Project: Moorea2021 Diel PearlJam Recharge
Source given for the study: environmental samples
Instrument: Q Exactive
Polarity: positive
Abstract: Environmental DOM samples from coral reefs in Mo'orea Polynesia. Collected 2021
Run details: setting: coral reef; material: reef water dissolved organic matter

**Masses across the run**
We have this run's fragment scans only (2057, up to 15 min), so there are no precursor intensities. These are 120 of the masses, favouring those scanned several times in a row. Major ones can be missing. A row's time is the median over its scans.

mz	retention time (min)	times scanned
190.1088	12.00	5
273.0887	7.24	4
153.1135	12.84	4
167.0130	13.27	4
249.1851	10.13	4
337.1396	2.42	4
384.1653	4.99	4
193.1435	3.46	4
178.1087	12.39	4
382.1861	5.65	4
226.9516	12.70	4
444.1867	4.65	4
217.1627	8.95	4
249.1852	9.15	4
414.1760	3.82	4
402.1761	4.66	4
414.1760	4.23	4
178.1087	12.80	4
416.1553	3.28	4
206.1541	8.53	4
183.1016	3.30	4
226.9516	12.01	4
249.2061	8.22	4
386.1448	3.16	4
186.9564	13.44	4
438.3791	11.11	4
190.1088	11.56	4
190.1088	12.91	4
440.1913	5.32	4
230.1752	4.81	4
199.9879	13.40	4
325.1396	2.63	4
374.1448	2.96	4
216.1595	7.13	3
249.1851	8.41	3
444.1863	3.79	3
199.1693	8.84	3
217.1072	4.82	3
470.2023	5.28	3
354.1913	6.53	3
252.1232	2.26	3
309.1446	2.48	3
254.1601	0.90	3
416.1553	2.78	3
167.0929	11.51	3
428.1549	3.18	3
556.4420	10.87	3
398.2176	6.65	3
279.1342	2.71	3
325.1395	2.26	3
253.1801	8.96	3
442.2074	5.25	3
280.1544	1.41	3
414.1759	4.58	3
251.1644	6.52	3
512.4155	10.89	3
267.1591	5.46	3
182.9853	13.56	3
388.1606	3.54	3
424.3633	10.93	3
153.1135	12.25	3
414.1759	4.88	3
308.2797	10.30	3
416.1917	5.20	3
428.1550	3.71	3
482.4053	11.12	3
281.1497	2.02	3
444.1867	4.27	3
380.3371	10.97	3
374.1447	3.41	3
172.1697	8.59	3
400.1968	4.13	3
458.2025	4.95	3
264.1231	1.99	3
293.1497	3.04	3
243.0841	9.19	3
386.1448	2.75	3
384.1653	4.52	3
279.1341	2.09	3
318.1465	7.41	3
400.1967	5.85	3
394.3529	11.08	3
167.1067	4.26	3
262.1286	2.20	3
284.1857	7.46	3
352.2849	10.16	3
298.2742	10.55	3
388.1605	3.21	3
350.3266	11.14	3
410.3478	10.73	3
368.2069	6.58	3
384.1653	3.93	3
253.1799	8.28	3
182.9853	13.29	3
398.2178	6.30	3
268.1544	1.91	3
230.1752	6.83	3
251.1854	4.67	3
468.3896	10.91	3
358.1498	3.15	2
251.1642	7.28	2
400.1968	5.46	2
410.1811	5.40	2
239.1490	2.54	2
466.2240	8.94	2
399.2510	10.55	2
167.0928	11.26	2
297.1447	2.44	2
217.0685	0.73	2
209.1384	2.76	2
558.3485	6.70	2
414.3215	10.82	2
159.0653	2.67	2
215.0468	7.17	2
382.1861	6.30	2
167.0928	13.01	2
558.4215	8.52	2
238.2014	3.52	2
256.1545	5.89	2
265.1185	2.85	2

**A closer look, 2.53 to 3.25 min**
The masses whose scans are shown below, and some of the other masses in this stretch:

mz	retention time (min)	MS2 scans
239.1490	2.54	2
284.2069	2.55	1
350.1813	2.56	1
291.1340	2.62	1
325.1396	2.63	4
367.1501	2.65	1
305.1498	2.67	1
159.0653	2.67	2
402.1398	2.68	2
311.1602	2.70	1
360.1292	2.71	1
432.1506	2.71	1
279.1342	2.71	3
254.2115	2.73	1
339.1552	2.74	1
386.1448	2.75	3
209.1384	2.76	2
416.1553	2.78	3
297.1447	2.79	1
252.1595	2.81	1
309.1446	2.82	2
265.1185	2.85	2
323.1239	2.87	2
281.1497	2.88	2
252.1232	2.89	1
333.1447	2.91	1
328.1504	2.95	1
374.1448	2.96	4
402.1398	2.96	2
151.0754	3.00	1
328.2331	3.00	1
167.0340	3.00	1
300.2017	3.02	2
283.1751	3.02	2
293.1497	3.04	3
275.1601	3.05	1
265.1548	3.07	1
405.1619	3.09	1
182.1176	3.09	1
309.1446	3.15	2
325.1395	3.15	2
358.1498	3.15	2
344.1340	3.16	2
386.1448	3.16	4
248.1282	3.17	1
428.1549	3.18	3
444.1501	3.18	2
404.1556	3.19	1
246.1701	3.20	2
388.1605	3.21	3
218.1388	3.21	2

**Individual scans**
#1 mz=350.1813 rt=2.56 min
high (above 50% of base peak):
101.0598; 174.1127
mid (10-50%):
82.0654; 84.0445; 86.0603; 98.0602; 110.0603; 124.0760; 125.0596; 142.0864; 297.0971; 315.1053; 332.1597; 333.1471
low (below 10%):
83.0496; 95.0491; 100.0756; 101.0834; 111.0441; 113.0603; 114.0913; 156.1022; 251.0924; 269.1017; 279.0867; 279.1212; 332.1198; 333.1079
Tentative composition C15H28NO8+. This ion alone may not settle the call.
Peaks: 82.0654 = C5H8N+ | 83.0496 = C5H7O+ | 84.0445 = C4H6NO+ | 86.0603 = C4H8NO+ | 95.0491 = C6H7O+ | 98.0602 = C5H8NO+ | 100.0756 = C5H10NO+ | 101.0598 = C5H9O2+ | 110.0603 = C6H8NO+ | 111.0441 = C6H7O2+ | 113.0603 = C6H9O2+ | 114.0913 = C6H12NO+ | 124.0760 = C7H10NO+ | 125.0596 = C7H9O2+ | 142.0864 = C7H12NO2+ | 156.1022 = C8H14NO2+ (C7H14O6 lost) | 174.1127 = C8H16NO3+ (C7H12O5 lost) | 251.0924 = C13H15O5+ | 269.1017 = C13H17O6+

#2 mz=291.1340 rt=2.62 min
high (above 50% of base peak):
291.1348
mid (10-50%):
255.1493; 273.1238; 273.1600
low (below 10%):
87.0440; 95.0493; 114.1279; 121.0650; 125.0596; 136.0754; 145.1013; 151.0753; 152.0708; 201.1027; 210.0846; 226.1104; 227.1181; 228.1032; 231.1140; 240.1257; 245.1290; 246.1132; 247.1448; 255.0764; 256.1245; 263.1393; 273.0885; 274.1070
Tentative composition C15H19N2O4+.

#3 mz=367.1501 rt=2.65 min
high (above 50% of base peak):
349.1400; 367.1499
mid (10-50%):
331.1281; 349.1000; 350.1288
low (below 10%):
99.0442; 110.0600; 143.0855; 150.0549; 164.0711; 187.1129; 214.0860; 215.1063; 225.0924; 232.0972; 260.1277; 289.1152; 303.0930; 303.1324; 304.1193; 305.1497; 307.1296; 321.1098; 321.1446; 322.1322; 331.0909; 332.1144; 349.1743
Tentative composition C17H23N2O7+. The call may need more than this one scan.
Chance of each structure for C17H22N2O7 [M+H]+: Tryptophan 2-C-mannoside, NC(Cc1c(C2OC(CO)C(O)C(O)C2O)[nH]c2ccccc12)C(=O)O 0.38 | O=C(O)C1Cc2c([nH]c3ccccc23)C(C(O)C(O)C(O)C(O)CO)N1 0.06 | 1-beta-D-Glucopyranosyl-L-tryptophan, NC(Cc1cn(C2OC(CO)C(O)C(O)C2O)c2ccccc12)C(=O)O 0.04 | other 0.52
Peaks: 99.0442 = C5H7O2+ | 110.0600 = C6H8NO+ | 143.0855 = C11H11+ | 150.0549 = C8H8NO2+ | 164.0711 = C9H10NO2+ | 214.0860 = C13H12NO2+ (C4H11NO5 lost) | 215.1063 = C14H15O2+ (C3H8N2O5 lost) | 232.0972 = C13H14NO3+ (C4H9NO4 lost) | 260.1277 = C15H18NO3+ (C2H5NO4 lost) | 303.1324 = C13H21NO7+• | 305.1497 = C16H21N2O4+ (CH2O3 lost) | 307.1296 = C15H19N2O5+ (C2H4O2 lost) | 321.1446 = C16H21N2O5+ (CH2O2 lost) | 349.1400 = C17H21N2O6+ (H2O lost) | 367.1499 = C17H23N2O7+ (precursor)

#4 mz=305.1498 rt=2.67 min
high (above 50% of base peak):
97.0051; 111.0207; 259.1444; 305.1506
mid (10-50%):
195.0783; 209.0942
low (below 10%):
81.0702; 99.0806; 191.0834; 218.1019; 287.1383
Tentative composition C16H21N2O4+. This scan alone may not settle the call.

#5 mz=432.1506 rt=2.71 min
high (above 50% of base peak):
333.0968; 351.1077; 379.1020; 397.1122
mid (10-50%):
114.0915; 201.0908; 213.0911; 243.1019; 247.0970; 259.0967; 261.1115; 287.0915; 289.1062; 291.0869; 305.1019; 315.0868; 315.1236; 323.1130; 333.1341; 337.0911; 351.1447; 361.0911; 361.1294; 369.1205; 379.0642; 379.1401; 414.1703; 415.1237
Likely formula C18H22O11 ([M+NH4]+, ion C18H26NO11+).
Peaks: 201.0908 = C13H13O2+ | 213.0911 = C14H13O2+ | 243.1019 = C15H15O3+ | 247.0970 = C14H15O4+ (C4H11NO7 lost) | 259.0967 = C15H15O4+ | 261.1115 = C15H17O4+ (C3H9NO7 lost) | 287.0915 = C16H15O5+ | 291.0869 = C15H15O6+ | 305.1019 = C16H17O6+ | 315.0868 = C17H15O6+ | 323.1130 = C16H19O7+ (C2H7NO4 lost) | 333.0968 = C17H17O7+ | 351.1077 = C17H19O8+ | 361.0911 = C18H17O8+ | 379.1020 = C18H19O9+ (2 H2O + NH3 lost) | 397.1122 = C18H21O10+ (H2O + NH3 lost) | 415.1237 = C18H23O11+ (NH3 lost)

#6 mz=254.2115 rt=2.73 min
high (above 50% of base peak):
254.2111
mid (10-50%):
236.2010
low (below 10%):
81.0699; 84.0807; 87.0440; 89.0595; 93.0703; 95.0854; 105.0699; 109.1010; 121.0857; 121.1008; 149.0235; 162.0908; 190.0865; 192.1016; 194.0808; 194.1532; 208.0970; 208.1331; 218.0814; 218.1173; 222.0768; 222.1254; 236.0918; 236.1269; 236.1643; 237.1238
Tentative composition C15H28NO2+.
Peaks: 81.0699 = C6H9+ (C9H19NO2 lost) | 84.0807 = C5H10N+ (C10H18O2 lost) | 87.0440 = C4H7O2+ (C11H21N lost) | 93.0703 = C7H9+ (C8H19NO2 lost) | 95.0854 = C7H11+ (C8H17NO2 lost) | 105.0699 = C8H9+ | 109.1010 = C8H13+ (C7H15NO2 lost) | 121.1008 = C9H13+ (C6H15NO2 lost) | 194.1532 = C12H20NO+ (C3H8O lost) | 236.2010 = C15H26NO+ (H2O lost) | 254.2111 = C15H28NO2+ (precursor)

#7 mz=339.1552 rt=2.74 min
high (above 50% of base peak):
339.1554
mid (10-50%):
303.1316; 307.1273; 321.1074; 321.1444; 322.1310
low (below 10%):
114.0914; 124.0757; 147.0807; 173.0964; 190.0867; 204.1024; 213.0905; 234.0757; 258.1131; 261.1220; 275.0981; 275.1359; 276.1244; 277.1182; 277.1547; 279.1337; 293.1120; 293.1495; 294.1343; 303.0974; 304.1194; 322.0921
Ion formula C16H23N2O6+; adduct and structure open.

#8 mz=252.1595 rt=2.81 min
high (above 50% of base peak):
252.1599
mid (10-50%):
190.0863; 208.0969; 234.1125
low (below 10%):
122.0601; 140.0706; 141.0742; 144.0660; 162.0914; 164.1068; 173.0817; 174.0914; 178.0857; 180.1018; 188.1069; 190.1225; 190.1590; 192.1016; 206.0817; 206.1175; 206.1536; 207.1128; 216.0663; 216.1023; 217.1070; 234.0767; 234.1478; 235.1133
Tentative composition C14H22NO3+.
Peaks: 122.0601 = C7H8NO+ (C7H14O2 lost) | 140.0706 = C7H10NO2+ (C7H12O lost) | 144.0660 = C6H10NO3+ (C8H12 lost) | 162.0914 = C10H12NO+ (C4H10O2 lost) | 164.1068 = C10H14NO+ (C4H8O2 lost) | 174.0914 = C11H12NO+ | 178.0857 = C10H12NO2+ (C4H10O lost) | 180.1018 = C10H14NO2+ (C4H8O lost) | 188.1069 = C12H14NO+ | 190.0863 = C11H12NO2+ | 190.1225 = C12H16NO+ (C2H6O2 lost) | 190.1590 = C13H20N+ (CH2O3 lost) | 192.1016 = C11H14NO2+ (C3H8O lost) | 206.1175 = C12H16NO2+ (C2H6O lost) | 206.1536 = C13H20NO+ (CH2O2 lost) | 208.0969 = C11H14NO3+ (C3H8 lost) | 252.1599 = C14H22NO3+ (precursor)

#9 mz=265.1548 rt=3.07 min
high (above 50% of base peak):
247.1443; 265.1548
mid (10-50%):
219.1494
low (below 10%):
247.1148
Ion formula C14H21N2O3+; adduct and structure open.
Peaks: 219.1494 = C13H19N2O+ (CH2O2 lost) | 247.1443 = C14H19N2O2+ (H2O lost) | 265.1548 = C14H21N2O3+ (precursor)

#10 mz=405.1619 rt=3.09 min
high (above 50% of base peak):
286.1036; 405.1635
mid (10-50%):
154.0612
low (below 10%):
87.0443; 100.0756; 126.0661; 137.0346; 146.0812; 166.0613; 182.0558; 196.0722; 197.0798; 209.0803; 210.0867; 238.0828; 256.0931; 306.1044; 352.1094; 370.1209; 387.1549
Ion C15H25N4O9+; neutral C15H24N4O9, RDBE 6; structure open.
Peaks: 87.0443 = C4H7O2+ | 100.0756 = C5H10NO+ | 126.0661 = C5H8N3O+ | 137.0346 = C6H5N2O2+ | 146.0812 = C6H12NO3+ | 154.0612 = C6H8N3O2+ | 166.0613 = C7H8N3O2+ | 182.0558 = C7H8N3O3+ | 196.0722 = C8H10N3O3+ | 209.0803 = C11H13O4+ (C4H12N4O5 lost) | 210.0867 = C9H12N3O3+ (C6H13NO6 lost) | 238.0828 = C10H12N3O4+ (C5H13NO5 lost) | 256.0931 = C10H14N3O5+ (C5H11NO4 lost) | 286.1036 = C11H16N3O6+ (C4H9NO3 lost) | 405.1635 = C15H25N4O9+ (precursor)

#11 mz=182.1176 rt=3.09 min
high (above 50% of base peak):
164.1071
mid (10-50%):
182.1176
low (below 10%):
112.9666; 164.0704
Likely formula C10H15NO2 ([M+H]+, ion C10H16NO2+).
Peaks: 164.1071 = C10H14NO+ (H2O lost) | 182.1176 = C10H16NO2+ (precursor)

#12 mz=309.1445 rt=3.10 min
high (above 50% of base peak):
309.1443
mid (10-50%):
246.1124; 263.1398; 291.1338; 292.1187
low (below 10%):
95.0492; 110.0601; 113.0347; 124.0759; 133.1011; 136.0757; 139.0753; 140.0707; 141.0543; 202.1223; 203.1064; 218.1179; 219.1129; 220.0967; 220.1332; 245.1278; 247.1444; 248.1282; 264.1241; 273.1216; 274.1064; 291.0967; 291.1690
Ion formula C15H21N2O5+; adduct and structure open.
Peaks: 95.0492 = C6H7O+ | 110.0601 = C6H8NO+ (C9H13NO4 lost) | 113.0347 = C4H5N2O2+ (C11H16O3 lost) | 124.0759 = C7H10NO+ (C8H11NO4 lost) | 133.1011 = C10H13+ (C5H8N2O5 lost) | 136.0757 = C8H10NO+ (C7H11NO4 lost) | 139.0753 = C8H11O2+ (C7H10N2O3 lost) | 140.0707 = C7H10NO2+ (C8H11NO3 lost) | 141.0543 = C7H9O3+ (C8H12N2O2 lost) | 202.1223 = C13H16NO+ (C2H5NO4 lost) | 203.1064 = C13H15O2+ (C2H6N2O3 lost) | 218.1179 = C13H16NO2+ (C2H5NO3 lost) | 219.1129 = C12H15N2O2+ (C3H6O3 lost) | 220.0967 = C12H14NO3+ (C3H7NO2 lost) | 220.1332 = C13H18NO2+ (C2H3NO3 lost) | 245.1278 = C14H17N2O2+ (CH2O2 + H2O lost) | 246.1124 = C14H16NO3+ (CH5NO2 lost) | 247.1444 = C14H19N2O2+ (CH2O3 lost) | 248.1282 = C14H18NO3+ (CH3NO2 lost) | 263.1398 = C14H19N2O3+ (CH2O2 lost) | 264.1241 = C14H18NO4+ (CH3NO lost) | 291.1338 = C15H19N2O4+ (H2O lost) | 292.1187 = C15H18NO5+ (NH3 lost) | 309.1443 = C15H21N2O5+ (precursor)

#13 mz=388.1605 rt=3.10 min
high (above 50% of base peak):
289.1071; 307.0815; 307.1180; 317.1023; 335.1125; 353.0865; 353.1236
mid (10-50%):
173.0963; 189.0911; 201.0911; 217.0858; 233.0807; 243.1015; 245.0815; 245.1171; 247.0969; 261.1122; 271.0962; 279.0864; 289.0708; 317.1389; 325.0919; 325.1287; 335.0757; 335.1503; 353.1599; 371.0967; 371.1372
Likely formula C17H22O9 ([M+NH4]+, ion C17H26NO9+).
Peaks: 173.0963 = C12H13O+ | 189.0911 = C12H13O2+ (C5H13NO7 lost) | 201.0911 = C13H13O2+ | 243.1015 = C15H15O3+ | 245.0815 = C14H13O4+ | 245.1171 = C15H17O3+ | 247.0969 = C14H15O4+ | 261.1122 = C15H17O4+ | 271.0962 = C16H15O4+ | 279.0864 = C14H15O6+ | 289.0708 = C15H13O6+ | 289.1071 = C16H17O5+ | 307.0815 = C15H15O7+ | 307.1180 = C16H19O6+ | 317.1023 = C17H17O6+ | 325.0919 = C15H17O8+ | 325.1287 = C16H21O7+ (CH5NO2 lost) | 335.1125 = C17H19O7+ (2 H2O + NH3 lost) | 353.1236 = C17H21O8+ (H2O + NH3 lost)

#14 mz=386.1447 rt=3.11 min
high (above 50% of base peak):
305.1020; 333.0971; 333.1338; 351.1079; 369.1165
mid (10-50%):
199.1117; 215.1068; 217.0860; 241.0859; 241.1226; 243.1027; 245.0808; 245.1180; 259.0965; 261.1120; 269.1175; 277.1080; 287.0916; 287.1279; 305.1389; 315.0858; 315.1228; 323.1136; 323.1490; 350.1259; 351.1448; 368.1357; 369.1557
Likely formula C17H20O9 ([M+NH4]+, ion C17H24NO9+).
Peaks: 199.1117 = C14H15O+ (C3H9NO8 lost) | 215.1068 = C14H15O2+ (C3H9NO7 lost) | 217.0860 = C13H13O3+ (C4H11NO6 lost) | 241.0859 = C15H13O3+ | 241.1226 = C16H17O2+ | 243.1027 = C15H15O3+ | 245.0808 = C14H13O4+ | 245.1180 = C15H17O3+ (C2H7NO6 lost) | 259.0965 = C15H15O4+ | 261.1120 = C15H17O4+ (C2H7NO5 lost) | 277.1080 = C15H17O5+ (C2H7NO4 lost) | 287.0916 = C16H15O5+ | 305.1020 = C16H17O6+ | 315.0858 = C17H15O6+ | 323.1136 = C16H19O7+ (CH5NO2 lost) | 333.0971 = C17H17O7+ (2 H2O + NH3 lost) | 351.1079 = C17H19O8+ (H2O + NH3 lost)

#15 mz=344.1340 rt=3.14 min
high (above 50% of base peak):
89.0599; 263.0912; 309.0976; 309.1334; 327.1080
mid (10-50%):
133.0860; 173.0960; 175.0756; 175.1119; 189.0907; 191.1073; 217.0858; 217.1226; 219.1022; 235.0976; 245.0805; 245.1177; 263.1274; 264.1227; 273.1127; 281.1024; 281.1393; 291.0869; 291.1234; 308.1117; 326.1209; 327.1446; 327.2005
Ion formula C15H22NO8+; adduct and structure open.
Peaks: 89.0599 = C4H9O2+ | 133.0860 = C6H13O3+ | 173.0960 = C12H13O+ (C3H9NO7 lost) | 175.0756 = C11H11O2+ (C4H11NO6 lost) | 175.1119 = C12H15O+ (C3H7NO7 lost) | 189.0907 = C12H13O2+ (C3H9NO6 lost) | 191.1073 = C12H15O2+ (C3H7NO6 lost) | 217.0858 = C13H13O3+ | 217.1226 = C14H17O2+ (CH5NO6 lost) | 219.1022 = C13H15O3+ (C2H7NO5 lost) | 235.0976 = C13H15O4+ (C2H7NO4 lost) | 245.0805 = C14H13O4+ | 263.0912 = C14H15O5+ | 264.1227 = C14H18NO4+ (CH4O4 lost) | 281.1024 = C14H17O6+ (CH5NO2 lost) | 291.0869 = C15H15O6+ (2 H2O + NH3 lost) | 309.0976 = C15H17O7+ (H2O + NH3 lost) | 327.1080 = C15H19O8+ (NH3 lost)

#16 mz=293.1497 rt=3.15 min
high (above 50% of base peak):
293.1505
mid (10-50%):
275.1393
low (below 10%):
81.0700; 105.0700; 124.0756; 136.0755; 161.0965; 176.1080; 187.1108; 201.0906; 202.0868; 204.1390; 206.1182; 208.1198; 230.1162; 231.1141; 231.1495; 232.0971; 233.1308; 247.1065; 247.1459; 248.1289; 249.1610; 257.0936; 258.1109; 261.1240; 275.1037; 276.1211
Ion formula C15H21N2O4+; adduct and structure open.
Peaks: 81.0700 = C6H9+ | 105.0700 = C8H9+ (C7H12N2O4 lost) | 124.0756 = C7H10NO+ (C8H11NO3 lost) | 136.0755 = C8H10NO+ (C7H11NO3 lost) | 161.0965 = C11H13O+ (C4H8N2O3 lost) | 176.1080 = C11H14NO+ (C4H7NO3 lost) | 201.0906 = C13H13O2+ (C2H8N2O2 lost) | 202.0868 = C12H12NO2+ (C3H9NO2 lost) | 204.1390 = C13H18NO+ (C2H3NO3 lost) | 206.1182 = C12H16NO2+ (C3H5NO2 lost) | 231.1495 = C14H19N2O+ (CH2O3 lost) | 232.0971 = C13H14NO3+ (C2H7NO lost) | 248.1289 = C14H18NO3+ (CH3NO lost) | 261.1240 = C14H17N2O3+ (CH4O lost) | 275.1393 = C15H19N2O3+ (H2O lost) | 293.1505 = C15H21N2O4+ (precursor)

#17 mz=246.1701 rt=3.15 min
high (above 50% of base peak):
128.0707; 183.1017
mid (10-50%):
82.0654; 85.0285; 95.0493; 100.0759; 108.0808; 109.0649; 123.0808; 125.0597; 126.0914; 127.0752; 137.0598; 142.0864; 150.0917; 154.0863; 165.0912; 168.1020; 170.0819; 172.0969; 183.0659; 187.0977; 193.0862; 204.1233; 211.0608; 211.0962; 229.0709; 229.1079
Ion formula C12H24NO4+; adduct and structure open.
Peaks: 85.0285 = C4H5O2+ (C8H19NO2 lost) | 95.0493 = C6H7O+ | 109.0649 = C7H9O+ | 123.0808 = C8H11O+ | 125.0597 = C7H9O2+ | 127.0752 = C7H11O2+ (C5H13NO2 lost) | 150.0917 = C9H12NO+ | 165.0912 = C10H13O2+ | 168.1020 = C9H14NO2+ | 172.0969 = C8H14NO3+ (C4H10O lost) | 183.1017 = C10H15O3+ | 204.1233 = C9H18NO4+ (C3H6 lost)

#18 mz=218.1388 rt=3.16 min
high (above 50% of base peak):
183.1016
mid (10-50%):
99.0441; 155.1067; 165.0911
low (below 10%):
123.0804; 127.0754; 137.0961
Ion formula C10H20NO4+; adduct and structure open.
Peaks: 99.0441 = C5H7O2+ (C5H13NO2 lost) | 123.0804 = C8H11O+ | 127.0754 = C7H11O2+ (C3H9NO2 lost) | 137.0961 = C9H13O+ | 155.1067 = C9H15O2+ (CH5NO2 lost) | 165.0911 = C10H13O2+ (2 H2O + NH3 lost) | 183.1016 = C10H15O3+ (H2O + NH3 lost)

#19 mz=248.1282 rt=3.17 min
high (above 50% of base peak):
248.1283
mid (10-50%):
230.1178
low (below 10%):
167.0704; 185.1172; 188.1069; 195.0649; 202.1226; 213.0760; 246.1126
Ion formula C14H18NO3+; adduct and structure open.
Peaks: 167.0704 = C9H11O3+ (C5H7N lost) | 188.1069 = C12H14NO+ (C2H4O2 lost) | 202.1226 = C13H16NO+ (CH2O2 lost) | 230.1178 = C14H16NO2+ (H2O lost) | 248.1283 = C14H18NO3+ (precursor)

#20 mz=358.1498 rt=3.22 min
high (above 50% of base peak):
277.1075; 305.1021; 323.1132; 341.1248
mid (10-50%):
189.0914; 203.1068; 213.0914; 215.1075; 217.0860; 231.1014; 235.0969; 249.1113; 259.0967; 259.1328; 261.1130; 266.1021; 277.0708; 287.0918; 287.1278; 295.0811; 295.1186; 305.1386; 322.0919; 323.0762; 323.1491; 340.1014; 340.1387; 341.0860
Likely formula C16H20O8 ([M+NH4]+, ion C16H24NO8+).
Peaks: 189.0914 = C12H13O2+ (C4H11NO6 lost) | 203.1068 = C13H15O2+ (C3H9NO6 lost) | 213.0914 = C14H13O2+ | 215.1075 = C14H15O2+ | 217.0860 = C13H13O3+ | 231.1014 = C14H15O3+ | 235.0969 = C13H15O4+ (C3H9NO4 lost) | 259.0967 = C15H15O4+ | 261.1130 = C15H17O4+ | 266.1021 = C13H16NO5+ (C3H8O3 lost) | 277.0708 = C14H13O6+ | 277.1075 = C15H17O5+ | 287.0918 = C16H15O5+ | 295.0811 = C14H15O7+ | 295.1186 = C15H19O6+ (CH5NO2 lost) | 305.1021 = C16H17O6+ (2 H2O + NH3 lost) | 323.1132 = C16H19O7+ (H2O + NH3 lost) | 340.1387 = C16H22NO7+ (H2O lost)

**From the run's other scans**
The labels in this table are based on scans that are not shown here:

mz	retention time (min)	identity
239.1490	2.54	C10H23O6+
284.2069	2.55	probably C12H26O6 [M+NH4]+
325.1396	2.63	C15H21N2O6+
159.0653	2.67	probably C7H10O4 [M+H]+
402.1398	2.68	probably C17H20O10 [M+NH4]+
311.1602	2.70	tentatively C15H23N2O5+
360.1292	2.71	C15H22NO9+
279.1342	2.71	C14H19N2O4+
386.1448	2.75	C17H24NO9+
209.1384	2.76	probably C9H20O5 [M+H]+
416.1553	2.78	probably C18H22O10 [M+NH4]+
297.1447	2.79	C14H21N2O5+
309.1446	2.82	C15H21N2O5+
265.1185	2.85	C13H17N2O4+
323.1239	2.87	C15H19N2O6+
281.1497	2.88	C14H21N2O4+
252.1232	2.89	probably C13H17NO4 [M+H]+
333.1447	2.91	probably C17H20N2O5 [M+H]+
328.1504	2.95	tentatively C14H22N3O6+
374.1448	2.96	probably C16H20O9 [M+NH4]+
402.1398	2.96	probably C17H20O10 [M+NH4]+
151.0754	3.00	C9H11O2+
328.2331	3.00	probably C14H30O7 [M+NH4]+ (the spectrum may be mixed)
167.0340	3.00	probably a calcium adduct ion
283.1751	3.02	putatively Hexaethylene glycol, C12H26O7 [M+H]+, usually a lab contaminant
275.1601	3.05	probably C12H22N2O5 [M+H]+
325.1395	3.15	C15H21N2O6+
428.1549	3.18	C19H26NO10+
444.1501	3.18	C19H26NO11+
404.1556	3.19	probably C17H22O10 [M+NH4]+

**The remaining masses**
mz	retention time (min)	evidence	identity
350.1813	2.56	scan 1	tentatively C15H28NO8+
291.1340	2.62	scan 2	tentatively C15H19N2O4+
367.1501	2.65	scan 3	tentatively C17H23N2O7+
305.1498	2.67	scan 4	tentatively C16H21N2O4+
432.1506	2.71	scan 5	probably C18H22O11 [M+NH4]+
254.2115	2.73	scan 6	tentatively C15H28NO2+
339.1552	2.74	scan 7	probably C16H23N2O6+
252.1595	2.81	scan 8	tentatively C14H22NO3+
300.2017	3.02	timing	probably [M+NH4]+ of the molecule that gives 283.1751 (putatively Hexaethylene glycol), usually a lab contaminant
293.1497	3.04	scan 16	C15H21N2O4+
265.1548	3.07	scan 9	C14H21N2O3+
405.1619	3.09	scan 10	C15H25N4O9+
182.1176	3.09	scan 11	probably C10H15NO2 [M+H]+
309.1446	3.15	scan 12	C15H21N2O5+
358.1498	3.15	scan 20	probably C16H20O8 [M+NH4]+
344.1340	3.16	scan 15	C15H22NO8+
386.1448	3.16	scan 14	probably C17H20O9 [M+NH4]+
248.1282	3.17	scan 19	C14H18NO3+
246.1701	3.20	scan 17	C12H24NO4+
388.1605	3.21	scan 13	probably C17H22O9 [M+NH4]+
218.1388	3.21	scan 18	C10H20NO4+

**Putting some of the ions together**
- At 3.02 min, 2 masses probably come from one molecule, putatively Hexaethylene glycol (C12H26O7), usually a lab contaminant: 283.1751 [M+H]+ and 300.2017 [M+NH4]+.